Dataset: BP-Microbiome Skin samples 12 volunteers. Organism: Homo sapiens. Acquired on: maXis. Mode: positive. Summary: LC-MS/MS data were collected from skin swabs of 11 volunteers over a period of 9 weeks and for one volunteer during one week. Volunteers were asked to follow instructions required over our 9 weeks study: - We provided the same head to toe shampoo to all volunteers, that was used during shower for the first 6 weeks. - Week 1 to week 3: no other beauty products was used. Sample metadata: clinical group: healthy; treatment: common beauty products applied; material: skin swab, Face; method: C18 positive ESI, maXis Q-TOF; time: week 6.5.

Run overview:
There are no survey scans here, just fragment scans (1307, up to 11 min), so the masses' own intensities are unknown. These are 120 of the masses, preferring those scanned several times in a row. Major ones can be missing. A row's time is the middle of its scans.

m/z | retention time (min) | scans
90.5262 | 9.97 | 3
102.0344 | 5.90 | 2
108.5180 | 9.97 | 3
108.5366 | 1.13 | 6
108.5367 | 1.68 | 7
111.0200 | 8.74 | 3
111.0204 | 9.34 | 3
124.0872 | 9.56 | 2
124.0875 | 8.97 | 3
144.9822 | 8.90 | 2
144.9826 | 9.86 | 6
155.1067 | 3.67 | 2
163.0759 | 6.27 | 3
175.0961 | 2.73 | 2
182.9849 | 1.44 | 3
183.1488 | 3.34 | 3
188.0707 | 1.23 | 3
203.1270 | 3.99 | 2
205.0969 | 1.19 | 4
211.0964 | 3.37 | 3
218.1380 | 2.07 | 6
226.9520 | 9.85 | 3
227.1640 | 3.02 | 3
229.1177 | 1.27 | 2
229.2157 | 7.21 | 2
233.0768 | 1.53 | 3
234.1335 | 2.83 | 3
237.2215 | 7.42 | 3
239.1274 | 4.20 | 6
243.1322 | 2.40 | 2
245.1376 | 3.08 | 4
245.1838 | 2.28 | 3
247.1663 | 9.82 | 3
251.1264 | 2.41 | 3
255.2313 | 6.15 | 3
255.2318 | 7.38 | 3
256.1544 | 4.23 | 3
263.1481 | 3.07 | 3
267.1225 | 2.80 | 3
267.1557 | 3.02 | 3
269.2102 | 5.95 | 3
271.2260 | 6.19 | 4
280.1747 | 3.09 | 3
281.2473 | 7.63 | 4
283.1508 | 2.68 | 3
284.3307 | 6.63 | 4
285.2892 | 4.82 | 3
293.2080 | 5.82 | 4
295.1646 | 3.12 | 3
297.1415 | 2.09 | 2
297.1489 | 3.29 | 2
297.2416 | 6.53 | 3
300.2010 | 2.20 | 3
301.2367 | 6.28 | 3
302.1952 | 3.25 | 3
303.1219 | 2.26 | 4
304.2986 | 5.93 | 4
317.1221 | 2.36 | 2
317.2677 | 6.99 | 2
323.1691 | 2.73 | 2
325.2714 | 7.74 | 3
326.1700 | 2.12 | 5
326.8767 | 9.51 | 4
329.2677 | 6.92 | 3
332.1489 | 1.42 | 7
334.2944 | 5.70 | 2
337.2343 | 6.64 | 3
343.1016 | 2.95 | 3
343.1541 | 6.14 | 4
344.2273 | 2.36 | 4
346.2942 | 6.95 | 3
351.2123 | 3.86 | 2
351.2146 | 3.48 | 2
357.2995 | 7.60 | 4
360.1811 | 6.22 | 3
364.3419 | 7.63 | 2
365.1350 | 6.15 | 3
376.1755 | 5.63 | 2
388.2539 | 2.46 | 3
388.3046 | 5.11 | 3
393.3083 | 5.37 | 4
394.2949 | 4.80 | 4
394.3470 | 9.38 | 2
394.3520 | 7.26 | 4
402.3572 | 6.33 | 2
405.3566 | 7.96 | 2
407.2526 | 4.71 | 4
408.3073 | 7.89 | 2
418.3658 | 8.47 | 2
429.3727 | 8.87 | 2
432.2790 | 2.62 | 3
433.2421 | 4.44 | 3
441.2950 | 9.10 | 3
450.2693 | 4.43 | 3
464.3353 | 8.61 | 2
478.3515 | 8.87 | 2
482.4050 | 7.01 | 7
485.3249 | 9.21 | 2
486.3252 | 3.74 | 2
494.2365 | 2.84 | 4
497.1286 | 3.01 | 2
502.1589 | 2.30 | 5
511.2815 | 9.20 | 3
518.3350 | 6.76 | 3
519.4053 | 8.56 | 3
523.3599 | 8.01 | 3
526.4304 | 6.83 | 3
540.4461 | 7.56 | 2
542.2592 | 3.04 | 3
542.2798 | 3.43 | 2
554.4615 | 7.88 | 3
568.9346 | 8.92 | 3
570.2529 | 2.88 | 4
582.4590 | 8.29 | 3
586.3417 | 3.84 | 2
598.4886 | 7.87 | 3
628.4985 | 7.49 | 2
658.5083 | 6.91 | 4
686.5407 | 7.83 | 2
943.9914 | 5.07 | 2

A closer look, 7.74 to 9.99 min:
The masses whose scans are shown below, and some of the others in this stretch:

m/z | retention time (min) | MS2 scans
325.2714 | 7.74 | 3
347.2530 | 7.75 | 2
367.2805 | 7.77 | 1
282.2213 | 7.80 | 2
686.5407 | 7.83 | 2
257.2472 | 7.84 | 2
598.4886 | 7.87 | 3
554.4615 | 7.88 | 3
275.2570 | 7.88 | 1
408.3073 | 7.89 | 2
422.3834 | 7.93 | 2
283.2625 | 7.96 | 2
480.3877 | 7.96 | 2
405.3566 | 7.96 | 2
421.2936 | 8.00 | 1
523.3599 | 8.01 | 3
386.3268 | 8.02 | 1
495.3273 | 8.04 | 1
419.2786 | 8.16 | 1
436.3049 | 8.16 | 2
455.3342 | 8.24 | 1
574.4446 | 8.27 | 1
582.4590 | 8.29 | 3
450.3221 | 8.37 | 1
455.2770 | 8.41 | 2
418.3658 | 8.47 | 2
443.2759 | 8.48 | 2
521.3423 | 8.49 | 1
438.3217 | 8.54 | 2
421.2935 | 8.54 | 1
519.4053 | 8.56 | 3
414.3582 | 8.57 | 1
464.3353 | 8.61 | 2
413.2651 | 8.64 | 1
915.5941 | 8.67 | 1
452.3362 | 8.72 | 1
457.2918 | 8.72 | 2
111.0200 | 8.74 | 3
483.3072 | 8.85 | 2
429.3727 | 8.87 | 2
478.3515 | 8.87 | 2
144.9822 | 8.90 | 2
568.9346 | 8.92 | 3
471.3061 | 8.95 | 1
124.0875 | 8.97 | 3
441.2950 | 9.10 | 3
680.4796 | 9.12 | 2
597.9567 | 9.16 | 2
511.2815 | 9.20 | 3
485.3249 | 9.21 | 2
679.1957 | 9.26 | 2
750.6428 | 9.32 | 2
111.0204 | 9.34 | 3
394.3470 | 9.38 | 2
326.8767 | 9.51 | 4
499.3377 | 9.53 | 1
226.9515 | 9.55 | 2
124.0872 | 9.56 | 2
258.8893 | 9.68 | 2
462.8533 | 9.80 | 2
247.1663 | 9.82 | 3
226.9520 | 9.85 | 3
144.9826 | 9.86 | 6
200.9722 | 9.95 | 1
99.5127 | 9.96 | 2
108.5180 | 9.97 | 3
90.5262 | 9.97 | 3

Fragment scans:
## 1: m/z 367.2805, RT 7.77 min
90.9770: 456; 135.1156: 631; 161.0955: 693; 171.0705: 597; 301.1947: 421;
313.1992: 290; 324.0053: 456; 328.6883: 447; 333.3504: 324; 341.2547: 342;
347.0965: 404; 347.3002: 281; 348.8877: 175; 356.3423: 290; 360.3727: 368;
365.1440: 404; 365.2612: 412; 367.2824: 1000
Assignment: Tentative composition C20H40NaO4+. Another ion of the same compound would help confirm this. Much of the strong signal is not assigned to this ion.

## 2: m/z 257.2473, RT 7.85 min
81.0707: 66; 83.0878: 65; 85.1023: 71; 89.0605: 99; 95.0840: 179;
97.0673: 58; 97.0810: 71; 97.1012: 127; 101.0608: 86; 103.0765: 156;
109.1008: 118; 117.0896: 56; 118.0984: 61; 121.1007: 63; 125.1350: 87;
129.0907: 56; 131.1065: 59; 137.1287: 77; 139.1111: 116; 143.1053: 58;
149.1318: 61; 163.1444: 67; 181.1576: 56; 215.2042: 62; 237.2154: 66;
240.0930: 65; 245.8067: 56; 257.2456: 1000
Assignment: The ion is C16H33O2+. Likely class: Fatty Acyls. Possibly formed in the source.
Peaks:
- 81.0707 C6H9+
- 85.1023 C6H13+
- 95.0840 C7H11+
- 97.1012 C7H13+
- 101.0608 C5H9O2+
- 103.0765 C5H11O2+
- 109.1008 C8H13+
- 117.0896 C6H13O2+
- 121.1007 C9H13+
- 129.0907 C7H13O2+
- 131.1065 C7H15O2+
- 139.1111 C9H15O+
- 143.1053 C8H15O2+
- 257.2456 C16H33O2+ precursor

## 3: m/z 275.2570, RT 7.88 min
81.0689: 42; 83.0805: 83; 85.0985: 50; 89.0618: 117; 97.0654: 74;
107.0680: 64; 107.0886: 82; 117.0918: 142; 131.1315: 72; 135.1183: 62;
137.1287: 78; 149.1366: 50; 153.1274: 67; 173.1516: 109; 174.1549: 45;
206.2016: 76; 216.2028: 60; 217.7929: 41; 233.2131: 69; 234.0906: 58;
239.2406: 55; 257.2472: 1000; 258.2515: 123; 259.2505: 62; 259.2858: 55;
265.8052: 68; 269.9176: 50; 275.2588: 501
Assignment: The ion is C16H35O3+. Another ion of the same compound would help confirm this.
Peaks:
- 81.0689 C6H9+
- 97.0654 C6H9O+
- 117.0918 C6H13O2+
- 257.2472 C16H33O2+ loss of H2O
- 275.2588 C16H35O3+ precursor

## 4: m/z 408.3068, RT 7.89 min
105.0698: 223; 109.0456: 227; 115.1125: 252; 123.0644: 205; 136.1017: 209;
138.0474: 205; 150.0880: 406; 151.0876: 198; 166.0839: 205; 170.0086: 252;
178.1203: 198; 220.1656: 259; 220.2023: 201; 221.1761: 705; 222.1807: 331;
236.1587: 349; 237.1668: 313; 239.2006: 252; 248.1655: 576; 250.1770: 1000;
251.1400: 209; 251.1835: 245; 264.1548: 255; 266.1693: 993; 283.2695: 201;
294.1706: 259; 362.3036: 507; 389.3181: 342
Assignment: By mass alone: 170.0086 C6H4NO5+, 115.1125 C7H15O+, 105.0698 C8H9+. No confident formula. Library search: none.

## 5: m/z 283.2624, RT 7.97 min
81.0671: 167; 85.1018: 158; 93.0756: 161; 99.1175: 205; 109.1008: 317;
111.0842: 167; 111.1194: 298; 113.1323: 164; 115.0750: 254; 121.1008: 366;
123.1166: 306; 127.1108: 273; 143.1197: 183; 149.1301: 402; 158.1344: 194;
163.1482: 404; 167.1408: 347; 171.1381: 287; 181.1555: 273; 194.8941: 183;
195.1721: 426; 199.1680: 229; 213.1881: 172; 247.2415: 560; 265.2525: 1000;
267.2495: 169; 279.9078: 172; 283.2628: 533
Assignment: The ion is C18H35O2+.
Peaks:
- 85.1018 C6H13+
- 99.1175 C7H15+
- 109.1008 C8H13+
- 113.1323 C8H17+
- 115.0750 C6H11O2+
- 121.1008 C9H13+
- 123.1166 C9H15+
- 127.1108 C8H15O+
- 171.1381 C10H19O2+
- 199.1680 C12H23O2+ loss of C6H12
- 247.2415 C18H31+ loss of 2 H2O
- 265.2525 C18H33O+ loss of H2O
- 283.2628 C18H35O2+ precursor

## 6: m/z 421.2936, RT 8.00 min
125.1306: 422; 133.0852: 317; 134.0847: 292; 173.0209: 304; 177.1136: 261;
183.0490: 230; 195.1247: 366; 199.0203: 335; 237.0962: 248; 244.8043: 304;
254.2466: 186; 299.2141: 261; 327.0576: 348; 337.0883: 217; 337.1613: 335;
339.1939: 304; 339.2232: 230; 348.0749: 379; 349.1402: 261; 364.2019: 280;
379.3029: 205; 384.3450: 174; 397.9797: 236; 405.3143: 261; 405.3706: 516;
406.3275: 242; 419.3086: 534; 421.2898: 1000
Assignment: The ion is C23H42NaO5+. Another ion of the same compound would help confirm this. Much of the strong signal is not assigned to this ion.

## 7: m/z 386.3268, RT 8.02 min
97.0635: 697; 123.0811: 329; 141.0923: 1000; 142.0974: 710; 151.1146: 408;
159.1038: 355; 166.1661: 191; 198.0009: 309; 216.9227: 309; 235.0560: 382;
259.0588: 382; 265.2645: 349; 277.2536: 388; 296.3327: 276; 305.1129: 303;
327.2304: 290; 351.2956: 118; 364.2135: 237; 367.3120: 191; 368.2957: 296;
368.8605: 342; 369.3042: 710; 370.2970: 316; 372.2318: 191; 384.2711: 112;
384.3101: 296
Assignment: Tentative composition C22H44NO4+.

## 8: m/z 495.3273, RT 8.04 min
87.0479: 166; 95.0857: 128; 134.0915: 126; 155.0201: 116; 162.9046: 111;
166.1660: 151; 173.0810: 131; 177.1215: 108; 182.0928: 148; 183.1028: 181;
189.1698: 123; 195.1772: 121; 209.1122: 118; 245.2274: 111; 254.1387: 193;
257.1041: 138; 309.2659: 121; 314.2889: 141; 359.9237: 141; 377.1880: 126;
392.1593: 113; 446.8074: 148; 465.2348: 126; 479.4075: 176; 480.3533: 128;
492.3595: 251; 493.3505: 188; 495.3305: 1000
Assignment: By mass alone: 95.0857 C7H11+. No confident formula. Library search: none.

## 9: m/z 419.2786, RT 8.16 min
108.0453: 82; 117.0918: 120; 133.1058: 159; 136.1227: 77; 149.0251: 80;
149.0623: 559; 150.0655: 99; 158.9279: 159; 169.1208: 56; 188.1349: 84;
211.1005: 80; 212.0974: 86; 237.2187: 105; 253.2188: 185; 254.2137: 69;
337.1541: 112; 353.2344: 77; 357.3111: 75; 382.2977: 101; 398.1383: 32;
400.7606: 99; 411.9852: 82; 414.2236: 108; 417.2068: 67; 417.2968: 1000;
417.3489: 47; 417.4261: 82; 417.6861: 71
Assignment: Tentative composition C25H39O5+. Another ion of the same compound would help confirm this. Much of the strong signal is not assigned to this ion.

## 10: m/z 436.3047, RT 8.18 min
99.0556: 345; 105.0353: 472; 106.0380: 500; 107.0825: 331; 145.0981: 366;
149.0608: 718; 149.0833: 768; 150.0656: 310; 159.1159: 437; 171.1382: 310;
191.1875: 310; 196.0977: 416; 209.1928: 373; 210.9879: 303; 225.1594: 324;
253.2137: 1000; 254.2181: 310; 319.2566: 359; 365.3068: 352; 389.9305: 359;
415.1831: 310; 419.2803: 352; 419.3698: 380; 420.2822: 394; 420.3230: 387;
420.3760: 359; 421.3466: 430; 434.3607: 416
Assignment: Tentative composition C25H42NO5+. A better scan would help confirm this. Much of the strong signal is not assigned to this ion.

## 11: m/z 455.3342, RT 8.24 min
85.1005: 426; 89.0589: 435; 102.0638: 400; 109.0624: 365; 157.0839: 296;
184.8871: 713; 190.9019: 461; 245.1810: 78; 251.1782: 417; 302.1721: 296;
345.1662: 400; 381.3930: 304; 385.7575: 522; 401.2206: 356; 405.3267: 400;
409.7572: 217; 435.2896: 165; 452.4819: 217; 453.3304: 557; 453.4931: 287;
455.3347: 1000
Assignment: By mass alone: 89.0589 C4H9O2+, 85.1005 C6H13+. Often a marker: 89.0589 (polyethylene glycol unit); isomers are possible. No confident formula. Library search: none.

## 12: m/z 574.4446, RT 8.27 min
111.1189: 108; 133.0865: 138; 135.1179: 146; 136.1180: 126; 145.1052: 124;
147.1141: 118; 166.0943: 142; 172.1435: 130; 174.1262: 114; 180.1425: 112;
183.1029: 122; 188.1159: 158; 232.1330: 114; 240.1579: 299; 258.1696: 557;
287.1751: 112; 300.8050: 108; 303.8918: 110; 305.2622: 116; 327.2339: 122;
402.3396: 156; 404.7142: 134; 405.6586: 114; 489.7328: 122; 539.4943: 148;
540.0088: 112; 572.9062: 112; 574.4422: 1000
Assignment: By mass alone: 135.1179 C10H15+. No confident formula. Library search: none.

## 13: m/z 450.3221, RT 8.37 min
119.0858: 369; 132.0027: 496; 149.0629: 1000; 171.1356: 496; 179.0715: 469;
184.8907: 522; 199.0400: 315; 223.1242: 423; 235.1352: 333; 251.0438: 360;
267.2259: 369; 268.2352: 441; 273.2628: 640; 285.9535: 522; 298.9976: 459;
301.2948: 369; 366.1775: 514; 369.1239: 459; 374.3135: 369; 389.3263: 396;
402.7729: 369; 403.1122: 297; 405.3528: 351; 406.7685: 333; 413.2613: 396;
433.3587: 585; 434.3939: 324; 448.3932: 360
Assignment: Tentative composition C26H44NO5+. A better scan would help confirm this. Much of the strong signal is not assigned to this ion.

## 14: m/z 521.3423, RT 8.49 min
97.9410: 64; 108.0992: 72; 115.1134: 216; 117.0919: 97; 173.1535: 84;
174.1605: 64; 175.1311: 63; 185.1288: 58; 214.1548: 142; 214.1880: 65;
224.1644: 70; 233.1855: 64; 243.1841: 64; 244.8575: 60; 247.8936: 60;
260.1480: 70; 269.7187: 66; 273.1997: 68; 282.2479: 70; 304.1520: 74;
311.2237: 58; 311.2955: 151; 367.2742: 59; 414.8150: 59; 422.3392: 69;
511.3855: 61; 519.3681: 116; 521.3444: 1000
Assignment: By mass alone: 174.1605 C8H20N3O+, 117.0919 C6H13O2+. No confident formula. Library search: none.

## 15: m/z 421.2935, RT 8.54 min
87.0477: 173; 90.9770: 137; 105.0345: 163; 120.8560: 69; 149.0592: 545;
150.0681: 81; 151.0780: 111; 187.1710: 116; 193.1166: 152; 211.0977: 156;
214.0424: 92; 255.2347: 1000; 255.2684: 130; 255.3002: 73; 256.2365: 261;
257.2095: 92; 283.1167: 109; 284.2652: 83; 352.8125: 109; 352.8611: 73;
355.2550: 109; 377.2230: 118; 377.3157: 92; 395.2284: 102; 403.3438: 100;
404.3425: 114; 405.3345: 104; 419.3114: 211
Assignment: Tentative composition C25H41O5+. Another ion of the same compound would help confirm this. Much of the strong signal is not assigned to this ion.

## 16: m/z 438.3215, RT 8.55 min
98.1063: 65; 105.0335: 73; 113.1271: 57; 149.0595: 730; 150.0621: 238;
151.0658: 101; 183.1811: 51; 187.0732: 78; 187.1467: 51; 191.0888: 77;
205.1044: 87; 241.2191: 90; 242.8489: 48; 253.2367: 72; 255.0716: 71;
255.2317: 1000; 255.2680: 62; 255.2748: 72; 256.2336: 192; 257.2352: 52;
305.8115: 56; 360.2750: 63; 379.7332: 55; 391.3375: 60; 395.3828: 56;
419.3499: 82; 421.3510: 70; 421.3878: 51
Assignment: Tentative composition C25H44NO5+. A better scan would help confirm this.
Peaks:
- 105.0335 C7H5O+
- 149.0595 C9H9O2+
- 187.1467 C14H19+
- 255.2317 C16H31O2+
- 255.2680 C17H35O+
- 360.2750 C19H38NO5+ loss of C6H6

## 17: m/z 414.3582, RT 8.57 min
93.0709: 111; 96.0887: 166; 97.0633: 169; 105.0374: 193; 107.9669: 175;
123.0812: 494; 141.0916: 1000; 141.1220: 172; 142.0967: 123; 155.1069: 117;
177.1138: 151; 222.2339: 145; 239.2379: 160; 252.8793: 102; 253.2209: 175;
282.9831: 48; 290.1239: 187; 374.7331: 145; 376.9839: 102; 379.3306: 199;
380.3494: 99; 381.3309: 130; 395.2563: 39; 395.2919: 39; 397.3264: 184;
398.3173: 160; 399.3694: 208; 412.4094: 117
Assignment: Tentative composition C24H48NO4+.

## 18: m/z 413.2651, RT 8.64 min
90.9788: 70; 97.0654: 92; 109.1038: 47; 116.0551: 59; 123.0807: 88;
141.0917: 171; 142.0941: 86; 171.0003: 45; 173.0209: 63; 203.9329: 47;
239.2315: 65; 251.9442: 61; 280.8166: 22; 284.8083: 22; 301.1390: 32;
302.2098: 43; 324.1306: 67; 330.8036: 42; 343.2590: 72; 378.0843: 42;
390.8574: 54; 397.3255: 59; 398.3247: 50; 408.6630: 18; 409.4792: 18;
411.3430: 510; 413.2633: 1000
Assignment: The ion is C24H38NaO4+. A better scan would help confirm this.

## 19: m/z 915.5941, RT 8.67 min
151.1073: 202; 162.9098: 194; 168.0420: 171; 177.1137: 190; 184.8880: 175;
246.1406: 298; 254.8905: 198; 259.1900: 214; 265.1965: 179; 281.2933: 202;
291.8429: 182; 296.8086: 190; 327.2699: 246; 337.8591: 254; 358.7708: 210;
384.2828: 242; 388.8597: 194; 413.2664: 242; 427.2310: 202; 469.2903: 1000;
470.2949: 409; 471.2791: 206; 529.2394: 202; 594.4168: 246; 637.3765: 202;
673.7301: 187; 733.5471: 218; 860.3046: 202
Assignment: Likely formula C27H42O5 ([2M+Na]+, ion C54H84NaO10+). Likely class: Benzene and substituted derivatives. Another ion of the same compound would help confirm this.
Peaks:
- 259.1900 C14H27O4+
- 265.1965 C20H25+
- 327.2699 C23H35O+
- 637.3765 C38H53O8+
- 733.5471 C49H74NaO3+

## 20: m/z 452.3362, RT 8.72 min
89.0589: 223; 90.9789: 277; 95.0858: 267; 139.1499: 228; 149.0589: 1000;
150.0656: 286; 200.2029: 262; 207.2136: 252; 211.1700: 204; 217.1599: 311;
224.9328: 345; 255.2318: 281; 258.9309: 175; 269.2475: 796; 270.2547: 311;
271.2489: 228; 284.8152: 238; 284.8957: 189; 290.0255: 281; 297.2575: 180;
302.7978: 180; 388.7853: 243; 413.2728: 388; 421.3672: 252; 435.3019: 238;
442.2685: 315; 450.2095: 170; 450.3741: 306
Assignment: Tentative composition C26H46NO5+. Much of the strong signal is not assigned to this ion.

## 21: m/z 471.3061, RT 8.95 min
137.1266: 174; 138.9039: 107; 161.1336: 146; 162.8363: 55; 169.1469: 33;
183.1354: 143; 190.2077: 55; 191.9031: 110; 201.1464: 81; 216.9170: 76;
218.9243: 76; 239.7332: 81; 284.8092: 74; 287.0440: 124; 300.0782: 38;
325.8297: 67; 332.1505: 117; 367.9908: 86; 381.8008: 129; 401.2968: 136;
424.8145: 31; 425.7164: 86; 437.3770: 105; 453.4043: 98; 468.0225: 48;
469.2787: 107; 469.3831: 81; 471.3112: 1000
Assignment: Tentative composition C27H44NaO5+. Another ion of the same compound would help confirm this.

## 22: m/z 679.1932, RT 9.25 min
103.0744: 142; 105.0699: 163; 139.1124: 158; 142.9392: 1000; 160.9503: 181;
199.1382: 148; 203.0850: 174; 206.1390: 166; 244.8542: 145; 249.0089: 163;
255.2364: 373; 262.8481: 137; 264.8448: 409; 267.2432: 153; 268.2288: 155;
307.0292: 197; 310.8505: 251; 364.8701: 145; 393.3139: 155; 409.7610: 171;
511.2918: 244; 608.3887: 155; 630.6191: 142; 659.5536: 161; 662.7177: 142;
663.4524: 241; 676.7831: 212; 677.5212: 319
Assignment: By mass alone: 105.0699 C8H9+. No confident formula. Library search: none.

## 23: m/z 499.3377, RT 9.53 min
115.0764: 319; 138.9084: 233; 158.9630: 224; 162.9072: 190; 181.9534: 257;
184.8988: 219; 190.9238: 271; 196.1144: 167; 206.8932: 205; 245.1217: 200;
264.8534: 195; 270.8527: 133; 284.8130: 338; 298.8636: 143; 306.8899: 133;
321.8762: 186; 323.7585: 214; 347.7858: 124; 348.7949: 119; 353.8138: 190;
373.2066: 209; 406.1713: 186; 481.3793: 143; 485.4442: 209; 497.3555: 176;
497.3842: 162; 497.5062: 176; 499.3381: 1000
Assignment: Tentative composition C29H48NaO5+. Another ion of the same compound would help confirm this. Much of the strong signal is not assigned to this ion.

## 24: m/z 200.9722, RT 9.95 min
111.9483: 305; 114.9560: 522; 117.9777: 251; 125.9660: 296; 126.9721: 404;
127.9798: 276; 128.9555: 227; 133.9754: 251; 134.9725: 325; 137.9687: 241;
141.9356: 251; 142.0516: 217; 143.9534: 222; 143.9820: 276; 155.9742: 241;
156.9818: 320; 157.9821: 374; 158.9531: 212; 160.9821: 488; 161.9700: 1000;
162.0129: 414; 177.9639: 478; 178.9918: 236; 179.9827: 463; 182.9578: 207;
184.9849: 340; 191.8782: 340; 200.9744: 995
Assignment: Neutral losses: CO2 to 156.9818, C2H2O3 to 126.9721. No confident formula. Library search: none.

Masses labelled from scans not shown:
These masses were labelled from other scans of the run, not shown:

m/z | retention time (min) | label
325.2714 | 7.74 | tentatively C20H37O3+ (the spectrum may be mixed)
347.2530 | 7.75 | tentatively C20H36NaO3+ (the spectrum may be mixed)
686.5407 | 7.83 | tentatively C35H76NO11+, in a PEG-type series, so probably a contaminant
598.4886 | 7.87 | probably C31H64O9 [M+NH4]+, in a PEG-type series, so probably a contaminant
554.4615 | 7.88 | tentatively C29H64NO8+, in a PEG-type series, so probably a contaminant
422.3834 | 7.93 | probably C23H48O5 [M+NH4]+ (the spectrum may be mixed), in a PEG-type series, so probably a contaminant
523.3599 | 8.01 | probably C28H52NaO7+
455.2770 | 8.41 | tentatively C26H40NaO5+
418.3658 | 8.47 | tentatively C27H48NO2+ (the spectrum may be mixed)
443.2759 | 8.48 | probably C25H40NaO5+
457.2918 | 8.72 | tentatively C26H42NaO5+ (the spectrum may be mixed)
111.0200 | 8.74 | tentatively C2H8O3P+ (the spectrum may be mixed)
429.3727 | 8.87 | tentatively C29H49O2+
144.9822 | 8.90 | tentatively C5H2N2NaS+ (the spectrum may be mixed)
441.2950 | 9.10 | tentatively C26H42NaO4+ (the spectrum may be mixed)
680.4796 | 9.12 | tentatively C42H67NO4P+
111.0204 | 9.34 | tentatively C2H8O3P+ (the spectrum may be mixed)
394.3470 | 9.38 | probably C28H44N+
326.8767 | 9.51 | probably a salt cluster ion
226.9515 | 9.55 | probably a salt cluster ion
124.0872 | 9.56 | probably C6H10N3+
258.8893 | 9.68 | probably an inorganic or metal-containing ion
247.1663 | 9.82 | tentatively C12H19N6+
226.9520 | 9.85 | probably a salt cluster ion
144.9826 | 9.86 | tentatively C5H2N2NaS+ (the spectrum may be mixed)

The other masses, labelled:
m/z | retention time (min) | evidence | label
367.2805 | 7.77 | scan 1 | tentatively C20H40NaO4+ (the spectrum may be mixed)
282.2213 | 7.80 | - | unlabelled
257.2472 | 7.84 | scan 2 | C16H33O2+
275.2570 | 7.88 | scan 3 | probably C16H35O3+
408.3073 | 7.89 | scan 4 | unlabelled
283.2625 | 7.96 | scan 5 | C18H35O2+
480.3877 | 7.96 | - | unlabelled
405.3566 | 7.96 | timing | probably [M+H]+ of the molecule that gives 422.3834 (C23H48O5), in a PEG-type series, so probably a contaminant
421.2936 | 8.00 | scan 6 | probably C23H42NaO5+ (the spectrum may be mixed)
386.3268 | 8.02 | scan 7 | tentatively C22H44NO4+
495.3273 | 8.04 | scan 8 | unlabelled
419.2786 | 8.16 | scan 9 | tentatively C25H39O5+ (the spectrum may be mixed)
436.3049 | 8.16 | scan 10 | tentatively C25H42NO5+ (the spectrum may be mixed)
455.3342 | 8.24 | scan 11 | unlabelled
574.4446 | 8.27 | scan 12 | unlabelled
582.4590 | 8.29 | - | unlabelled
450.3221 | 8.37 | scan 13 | tentatively C26H44NO5+ (the spectrum may be mixed)
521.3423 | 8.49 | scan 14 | unlabelled
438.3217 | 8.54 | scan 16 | tentatively C25H44NO5+
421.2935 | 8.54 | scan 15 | tentatively C25H41O5+ (the spectrum may be mixed)
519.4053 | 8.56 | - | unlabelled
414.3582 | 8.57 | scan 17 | tentatively C24H48NO4+
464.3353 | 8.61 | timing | probably [M+NH4]+ of the molecule that gives 915.5941 (C27H42O5)
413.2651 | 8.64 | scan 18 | probably C24H38NaO4+
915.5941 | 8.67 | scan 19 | probably C27H42O5 [2M+Na]+
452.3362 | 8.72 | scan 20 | tentatively C26H46NO5+ (the spectrum may be mixed)
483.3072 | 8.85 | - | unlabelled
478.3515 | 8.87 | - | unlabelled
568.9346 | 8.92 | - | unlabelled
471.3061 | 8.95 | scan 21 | tentatively C27H44NaO5+
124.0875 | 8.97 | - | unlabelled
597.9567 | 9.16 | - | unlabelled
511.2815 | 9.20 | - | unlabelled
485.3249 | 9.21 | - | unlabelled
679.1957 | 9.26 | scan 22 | unlabelled
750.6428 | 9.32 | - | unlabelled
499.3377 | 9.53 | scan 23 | tentatively C29H48NaO5+ (the spectrum may be mixed)
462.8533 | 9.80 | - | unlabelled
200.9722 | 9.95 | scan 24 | unlabelled
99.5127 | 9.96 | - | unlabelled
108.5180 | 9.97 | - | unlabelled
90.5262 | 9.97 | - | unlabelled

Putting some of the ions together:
- At 7.93 min, 2 masses probably come from one molecule, C23H48O5, in a PEG-type series, so probably a contaminant: 422.3834 [M+NH4]+ and 405.3566 [M+H]+.
- At 8.67 min, 2 masses probably come from one molecule, C27H42O5: 915.5941 [2M+Na]+ and 464.3353 [M+NH4]+.